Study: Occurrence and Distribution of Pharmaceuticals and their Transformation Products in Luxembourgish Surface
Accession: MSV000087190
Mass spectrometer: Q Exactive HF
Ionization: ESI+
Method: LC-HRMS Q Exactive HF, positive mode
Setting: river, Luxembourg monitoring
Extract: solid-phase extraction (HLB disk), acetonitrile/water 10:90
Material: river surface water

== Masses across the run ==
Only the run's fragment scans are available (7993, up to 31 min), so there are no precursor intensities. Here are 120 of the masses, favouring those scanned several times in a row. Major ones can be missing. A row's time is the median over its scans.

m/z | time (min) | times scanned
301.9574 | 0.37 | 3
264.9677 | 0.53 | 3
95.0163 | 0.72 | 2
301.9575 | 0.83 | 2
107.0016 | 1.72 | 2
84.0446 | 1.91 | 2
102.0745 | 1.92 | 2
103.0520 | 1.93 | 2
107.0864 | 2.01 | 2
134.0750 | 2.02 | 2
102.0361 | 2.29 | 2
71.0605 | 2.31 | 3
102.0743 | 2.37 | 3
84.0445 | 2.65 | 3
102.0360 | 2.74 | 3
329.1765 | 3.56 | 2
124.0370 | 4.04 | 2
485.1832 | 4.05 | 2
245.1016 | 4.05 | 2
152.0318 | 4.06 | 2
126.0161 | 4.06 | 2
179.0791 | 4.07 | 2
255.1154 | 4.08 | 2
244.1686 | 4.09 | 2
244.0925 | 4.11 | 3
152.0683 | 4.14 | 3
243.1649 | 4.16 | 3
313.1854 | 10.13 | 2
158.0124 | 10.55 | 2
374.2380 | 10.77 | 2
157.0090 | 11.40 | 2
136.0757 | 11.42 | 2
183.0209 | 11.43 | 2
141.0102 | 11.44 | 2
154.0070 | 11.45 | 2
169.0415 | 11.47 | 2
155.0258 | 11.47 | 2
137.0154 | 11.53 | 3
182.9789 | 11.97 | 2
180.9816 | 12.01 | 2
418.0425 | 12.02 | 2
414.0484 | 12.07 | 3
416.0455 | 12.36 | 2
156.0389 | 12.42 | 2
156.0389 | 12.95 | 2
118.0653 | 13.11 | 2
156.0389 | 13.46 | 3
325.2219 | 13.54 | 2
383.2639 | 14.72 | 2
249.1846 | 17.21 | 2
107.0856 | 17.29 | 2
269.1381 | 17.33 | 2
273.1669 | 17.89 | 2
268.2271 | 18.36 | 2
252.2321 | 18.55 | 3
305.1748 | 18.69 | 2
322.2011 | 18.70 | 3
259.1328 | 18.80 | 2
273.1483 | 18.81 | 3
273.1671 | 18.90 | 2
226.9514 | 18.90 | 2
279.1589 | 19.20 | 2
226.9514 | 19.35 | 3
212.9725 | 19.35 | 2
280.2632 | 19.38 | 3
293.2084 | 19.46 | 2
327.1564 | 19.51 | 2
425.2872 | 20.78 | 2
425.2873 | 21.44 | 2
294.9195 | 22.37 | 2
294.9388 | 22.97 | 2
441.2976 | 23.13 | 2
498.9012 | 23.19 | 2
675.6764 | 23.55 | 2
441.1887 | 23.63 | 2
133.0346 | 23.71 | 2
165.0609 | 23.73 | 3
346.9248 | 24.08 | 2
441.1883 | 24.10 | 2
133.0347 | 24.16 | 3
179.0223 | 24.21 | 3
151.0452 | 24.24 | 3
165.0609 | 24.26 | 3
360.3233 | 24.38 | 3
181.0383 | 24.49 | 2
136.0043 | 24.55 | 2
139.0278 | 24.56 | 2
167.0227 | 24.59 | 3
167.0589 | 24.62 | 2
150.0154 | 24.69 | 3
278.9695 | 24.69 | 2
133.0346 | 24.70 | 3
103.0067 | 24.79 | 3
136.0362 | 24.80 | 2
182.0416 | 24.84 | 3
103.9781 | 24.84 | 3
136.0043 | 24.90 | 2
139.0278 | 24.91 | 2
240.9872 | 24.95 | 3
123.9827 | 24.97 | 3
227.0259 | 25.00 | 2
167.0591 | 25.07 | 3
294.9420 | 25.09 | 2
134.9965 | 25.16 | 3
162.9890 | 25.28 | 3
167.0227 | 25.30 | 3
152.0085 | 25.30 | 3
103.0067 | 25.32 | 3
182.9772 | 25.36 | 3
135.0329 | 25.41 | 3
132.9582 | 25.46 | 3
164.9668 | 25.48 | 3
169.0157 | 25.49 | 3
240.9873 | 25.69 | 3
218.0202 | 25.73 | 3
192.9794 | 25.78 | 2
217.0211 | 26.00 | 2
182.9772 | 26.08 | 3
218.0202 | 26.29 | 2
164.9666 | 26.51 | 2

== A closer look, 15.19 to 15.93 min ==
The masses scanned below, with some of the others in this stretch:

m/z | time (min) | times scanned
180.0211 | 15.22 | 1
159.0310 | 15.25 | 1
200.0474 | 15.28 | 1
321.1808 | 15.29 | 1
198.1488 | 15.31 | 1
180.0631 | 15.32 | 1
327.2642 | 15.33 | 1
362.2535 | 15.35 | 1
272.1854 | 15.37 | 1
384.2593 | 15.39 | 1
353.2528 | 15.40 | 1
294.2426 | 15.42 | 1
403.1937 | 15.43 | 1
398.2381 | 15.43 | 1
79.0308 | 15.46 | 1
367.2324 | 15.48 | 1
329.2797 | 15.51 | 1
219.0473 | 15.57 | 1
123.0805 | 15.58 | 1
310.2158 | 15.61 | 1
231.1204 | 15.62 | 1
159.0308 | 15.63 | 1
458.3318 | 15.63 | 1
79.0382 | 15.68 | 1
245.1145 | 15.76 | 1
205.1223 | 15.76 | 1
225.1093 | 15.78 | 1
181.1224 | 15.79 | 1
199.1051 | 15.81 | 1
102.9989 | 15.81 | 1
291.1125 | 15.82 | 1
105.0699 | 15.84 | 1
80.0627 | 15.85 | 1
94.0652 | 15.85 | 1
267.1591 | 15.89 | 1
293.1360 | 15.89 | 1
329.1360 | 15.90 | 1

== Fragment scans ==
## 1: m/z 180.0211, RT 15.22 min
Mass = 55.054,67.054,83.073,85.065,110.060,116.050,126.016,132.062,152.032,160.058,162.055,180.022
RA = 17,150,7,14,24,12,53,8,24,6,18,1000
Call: By mass alone: 116.050 C8H6N+.

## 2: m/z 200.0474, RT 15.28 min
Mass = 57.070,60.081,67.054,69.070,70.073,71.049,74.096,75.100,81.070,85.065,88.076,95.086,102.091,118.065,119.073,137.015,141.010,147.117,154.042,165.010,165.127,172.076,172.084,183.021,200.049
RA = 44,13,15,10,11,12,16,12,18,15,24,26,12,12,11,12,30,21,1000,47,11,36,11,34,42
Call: Neutral formula C9H10ClNO2 ([M+H]+); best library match Fenclonine, SMILES NC(Cc1ccc(Cl)cc1)C(=O)O.

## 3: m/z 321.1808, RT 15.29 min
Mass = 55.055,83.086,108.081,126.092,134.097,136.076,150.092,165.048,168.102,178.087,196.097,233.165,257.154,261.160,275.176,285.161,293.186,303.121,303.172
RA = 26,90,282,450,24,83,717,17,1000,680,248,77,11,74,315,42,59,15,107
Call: Fragments: 168.102 C9H14NO2+, 150.092 C9H12NO+. Likely formula C17H24N2O4 ([M+H]+, ion C17H25N2O4+). Confidence 0.92.

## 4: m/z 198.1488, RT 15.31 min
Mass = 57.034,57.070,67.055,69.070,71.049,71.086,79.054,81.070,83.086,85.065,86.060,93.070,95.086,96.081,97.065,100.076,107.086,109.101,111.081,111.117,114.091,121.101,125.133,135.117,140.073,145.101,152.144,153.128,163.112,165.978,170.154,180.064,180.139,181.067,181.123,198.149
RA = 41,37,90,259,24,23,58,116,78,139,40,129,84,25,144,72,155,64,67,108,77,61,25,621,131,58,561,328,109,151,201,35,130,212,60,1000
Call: Assigned ions: 153.128 C10H17O+, 152.144 C10H18N+, 135.117 C10H15+, 69.070 C5H9+. The ion is C11H20NO2+. Confidence 1.00.
Chance of each structure for C11H19NO2 [M+H]+: azacyclododecane-2,12-dione, O=C1CCCCCCCCCC(=O)N1: 11% | none of these: 89%

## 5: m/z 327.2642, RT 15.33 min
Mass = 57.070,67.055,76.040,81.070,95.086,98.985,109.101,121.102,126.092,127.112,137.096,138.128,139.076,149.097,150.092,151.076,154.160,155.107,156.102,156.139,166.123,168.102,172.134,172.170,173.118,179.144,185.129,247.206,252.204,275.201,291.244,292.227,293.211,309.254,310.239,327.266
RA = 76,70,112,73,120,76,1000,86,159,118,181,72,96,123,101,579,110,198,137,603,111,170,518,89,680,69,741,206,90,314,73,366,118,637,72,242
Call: Likely formula C18H34N2O3 ([M+H]+, ion C18H35N2O3+). Confidence 0.95.

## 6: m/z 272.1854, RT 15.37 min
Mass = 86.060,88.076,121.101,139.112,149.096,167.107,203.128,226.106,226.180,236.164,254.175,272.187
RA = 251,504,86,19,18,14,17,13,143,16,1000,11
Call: Likely formula C14H25NO4 ([M+H]+, ion C14H26NO4+). Confidence 0.97. Class: Fatty Acyls.
Chance of each structure for C14H25NO4 [M+H]+: O=C(O)CCCCCCCCC(=O)N1CCOCC1 (in silico): 16% | none of these: 84%

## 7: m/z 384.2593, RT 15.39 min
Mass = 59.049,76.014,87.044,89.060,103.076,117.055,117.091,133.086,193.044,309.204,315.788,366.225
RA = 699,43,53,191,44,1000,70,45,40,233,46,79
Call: Assigned ions: 117.055 C5H9O3+, 89.060 C4H9O2+, 59.049 C3H7O+. Likely formula C17H34O8 ([M+NH4]+, ion C17H38NO8+). Confidence 0.95.

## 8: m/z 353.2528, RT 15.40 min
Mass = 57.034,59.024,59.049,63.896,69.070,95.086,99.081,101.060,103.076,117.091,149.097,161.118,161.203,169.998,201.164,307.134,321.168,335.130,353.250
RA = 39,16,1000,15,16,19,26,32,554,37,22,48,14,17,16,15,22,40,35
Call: Likely formula C17H36O7 ([M+H]+, ion C17H37O7+). Confidence 0.98. Class: Organooxygen compounds.
Chance of each structure for C17H36O7 [M+H]+: CC(O)COC(C)COC(C)COC(C)COC(C)COCCO (in silico): 6% | CC(CO)OCC(C)OCC(C)OCC(C)OCC(C)OCCO (in silico): 5% | none of these: 89%

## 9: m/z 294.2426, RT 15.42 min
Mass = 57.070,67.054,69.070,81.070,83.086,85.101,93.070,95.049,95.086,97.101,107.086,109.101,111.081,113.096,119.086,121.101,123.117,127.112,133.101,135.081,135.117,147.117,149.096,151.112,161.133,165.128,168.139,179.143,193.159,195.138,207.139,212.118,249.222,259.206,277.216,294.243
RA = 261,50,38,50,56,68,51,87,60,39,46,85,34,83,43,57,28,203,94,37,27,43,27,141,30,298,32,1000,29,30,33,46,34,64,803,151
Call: Fragments: 277.216 C18H29O2+, 179.143 C12H19O+. The ion is C18H32NO2+. Confidence 1.00.

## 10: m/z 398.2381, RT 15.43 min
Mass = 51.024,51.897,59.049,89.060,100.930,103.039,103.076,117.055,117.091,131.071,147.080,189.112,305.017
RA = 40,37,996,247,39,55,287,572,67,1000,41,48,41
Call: Likely formula C17H32O9 ([M+NH4]+, ion C17H36NO9+). Confidence 0.94. Class: Carboxylic acids and derivatives.

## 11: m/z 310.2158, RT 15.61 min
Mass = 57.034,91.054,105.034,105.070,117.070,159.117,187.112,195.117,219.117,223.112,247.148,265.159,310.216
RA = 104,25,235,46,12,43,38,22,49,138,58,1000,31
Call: Putatively Methadone (C21H27NO, [M+H]+): CCC(=O)C(CC(C)N(C)C)(c1ccccc1)c1ccccc1. Class: Benzenoids > Benzene and substituted derivatives.

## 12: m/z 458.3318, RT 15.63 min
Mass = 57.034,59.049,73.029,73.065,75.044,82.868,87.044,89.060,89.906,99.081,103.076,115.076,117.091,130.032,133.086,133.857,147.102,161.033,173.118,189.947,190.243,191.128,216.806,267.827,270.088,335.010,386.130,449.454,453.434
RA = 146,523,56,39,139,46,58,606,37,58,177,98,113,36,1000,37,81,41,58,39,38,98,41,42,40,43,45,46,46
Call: Likely formula C21H44O9 ([M+NH4]+, ion C21H48NO9+). Confidence 0.93. Class: Organooxygen compounds.
Chance of each structure for C21H44O9 [M+NH4]+: CC(CO)OCC(C)OCC(C)OCC(C)OCC(C)OCCOCCOCCO (in silico): 9% | CC(O)COC(C)COC(C)COC(C)COC(C)COCCOCCOCCO (in silico): 4% | none of these: 87%

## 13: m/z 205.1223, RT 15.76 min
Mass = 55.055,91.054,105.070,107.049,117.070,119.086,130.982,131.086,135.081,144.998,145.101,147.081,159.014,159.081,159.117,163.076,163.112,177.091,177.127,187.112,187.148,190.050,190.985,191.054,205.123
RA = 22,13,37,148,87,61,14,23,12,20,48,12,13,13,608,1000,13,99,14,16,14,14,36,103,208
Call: [M+H-H2O]+ of C13H18O3, probably 2-Hydroxyibuprofen, CC(C(=O)O)c1ccc(CC(C)(C)O)cc1. Confidence 0.83. Class: Phenylpropanoic acids.
Chance of each structure for C13H18O3 [M+H-H2O]+: 2-Hydroxyibuprofen, CC(C(=O)O)c1ccc(CC(C)(C)O)cc1: 83% | 1-Hydroxyibuprofen, CC(C(=O)O)c1ccc(C(O)C(C)C)cc1: 3% | none of these: 14%

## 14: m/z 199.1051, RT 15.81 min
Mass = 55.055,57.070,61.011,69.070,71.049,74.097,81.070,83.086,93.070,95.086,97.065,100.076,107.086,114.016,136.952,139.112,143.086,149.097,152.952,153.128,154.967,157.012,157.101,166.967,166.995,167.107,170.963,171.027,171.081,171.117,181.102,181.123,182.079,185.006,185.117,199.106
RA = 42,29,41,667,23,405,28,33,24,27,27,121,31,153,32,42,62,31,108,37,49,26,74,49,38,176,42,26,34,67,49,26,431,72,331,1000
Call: Candidate ion formulas, none certain: C7H16N2NaO3+, score 0.17. Precursor loses NH3 to 182.079. By mass alone: 100.076 C5H10NO+, 74.097 C4H12N+, 69.070 C5H9+, 55.055 C4H7+.

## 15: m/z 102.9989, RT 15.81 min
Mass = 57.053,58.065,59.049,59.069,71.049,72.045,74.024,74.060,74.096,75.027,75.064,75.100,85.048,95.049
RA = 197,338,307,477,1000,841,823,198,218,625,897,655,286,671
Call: No confident match or formula.

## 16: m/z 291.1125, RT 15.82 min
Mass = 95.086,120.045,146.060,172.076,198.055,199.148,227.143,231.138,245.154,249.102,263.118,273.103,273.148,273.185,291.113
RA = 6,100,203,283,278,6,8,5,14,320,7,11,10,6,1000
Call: The ion is C18H15N2O2+. Confidence 0.92.

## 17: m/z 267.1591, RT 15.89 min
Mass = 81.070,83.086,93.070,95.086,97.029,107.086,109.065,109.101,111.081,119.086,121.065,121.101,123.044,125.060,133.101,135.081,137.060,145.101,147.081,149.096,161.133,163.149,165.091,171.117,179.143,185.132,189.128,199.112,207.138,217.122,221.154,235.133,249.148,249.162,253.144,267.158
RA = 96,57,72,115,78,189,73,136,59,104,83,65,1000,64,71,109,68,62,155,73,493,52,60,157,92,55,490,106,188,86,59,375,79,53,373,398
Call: The ion is C15H23O4+. Confidence 1.00.

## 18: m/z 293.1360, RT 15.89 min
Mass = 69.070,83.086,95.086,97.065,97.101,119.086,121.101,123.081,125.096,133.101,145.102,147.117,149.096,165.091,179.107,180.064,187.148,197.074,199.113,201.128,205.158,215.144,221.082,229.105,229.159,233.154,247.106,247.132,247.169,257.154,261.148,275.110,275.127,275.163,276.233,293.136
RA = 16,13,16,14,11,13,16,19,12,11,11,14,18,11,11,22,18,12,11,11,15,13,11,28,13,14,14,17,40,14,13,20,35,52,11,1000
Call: Peaks explained: 275.127 C14H20NaO4+, 247.132 C13H20NaO3+, 229.105 C9H18NaO5+, 149.096 C10H13O+, 123.081 C8H11O+, 69.070 C5H9+. Best ion formula, uncertain: C14H22NaO5+. Confidence 0.56.

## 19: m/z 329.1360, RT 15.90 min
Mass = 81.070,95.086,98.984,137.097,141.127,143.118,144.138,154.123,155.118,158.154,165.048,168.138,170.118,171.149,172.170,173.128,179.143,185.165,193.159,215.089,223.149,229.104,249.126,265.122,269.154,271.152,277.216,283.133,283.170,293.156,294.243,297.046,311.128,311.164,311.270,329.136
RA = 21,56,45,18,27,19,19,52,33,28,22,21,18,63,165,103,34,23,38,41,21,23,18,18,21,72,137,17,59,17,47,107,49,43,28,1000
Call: The ion is C17H22NaO5+. This ion alone may not settle the call.

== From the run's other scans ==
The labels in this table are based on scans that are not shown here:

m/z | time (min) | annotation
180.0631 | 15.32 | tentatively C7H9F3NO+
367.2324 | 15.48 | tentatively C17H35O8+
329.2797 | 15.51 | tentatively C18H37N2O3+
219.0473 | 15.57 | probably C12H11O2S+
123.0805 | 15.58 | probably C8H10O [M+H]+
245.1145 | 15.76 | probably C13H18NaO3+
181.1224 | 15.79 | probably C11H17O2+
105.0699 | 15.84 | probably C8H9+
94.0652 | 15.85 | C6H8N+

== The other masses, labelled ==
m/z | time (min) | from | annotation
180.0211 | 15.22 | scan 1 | not assigned
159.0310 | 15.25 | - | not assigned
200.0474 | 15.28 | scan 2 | putatively Fenclonine, C9H10ClNO2 [M+H]+, often an added standard
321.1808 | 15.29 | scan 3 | probably C17H24N2O4 [M+H]+
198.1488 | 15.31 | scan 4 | C11H20NO2+
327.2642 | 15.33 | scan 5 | probably C18H34N2O3 [M+H]+
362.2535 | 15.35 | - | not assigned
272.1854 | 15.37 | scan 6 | probably C14H25NO4 [M+H]+
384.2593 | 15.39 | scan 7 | probably C17H34O8 [M+NH4]+
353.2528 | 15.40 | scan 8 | probably C17H36O7 [M+H]+
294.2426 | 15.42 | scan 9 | C18H32NO2+
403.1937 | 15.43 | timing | probably [M+Na]+ of the molecule that gives 398.2381 (C17H32O9)
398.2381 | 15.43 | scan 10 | probably C17H32O9 [M+NH4]+
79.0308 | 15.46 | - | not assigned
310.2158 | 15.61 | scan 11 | putatively Methadone, C21H27NO [M+H]+
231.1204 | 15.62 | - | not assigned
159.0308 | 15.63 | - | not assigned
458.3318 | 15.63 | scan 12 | probably C21H44O9 [M+NH4]+
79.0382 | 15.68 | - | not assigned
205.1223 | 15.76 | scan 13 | likely 2-Hydroxyibuprofen, C13H18O3 [M+H-H2O]+
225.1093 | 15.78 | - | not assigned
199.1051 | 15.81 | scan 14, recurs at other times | not assigned (perhaps background, or a peak's tail)
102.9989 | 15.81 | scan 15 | not assigned
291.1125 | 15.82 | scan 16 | C18H15N2O2+
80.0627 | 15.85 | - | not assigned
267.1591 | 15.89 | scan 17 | C15H23O4+
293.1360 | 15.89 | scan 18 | tentatively C14H22NaO5+
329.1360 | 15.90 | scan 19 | probably C17H22NaO5+

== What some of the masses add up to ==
- At 15.43 min, 2 masses probably come from one molecule, C17H32O9: 398.2381 [M+NH4]+ and 403.1937 [M+Na]+.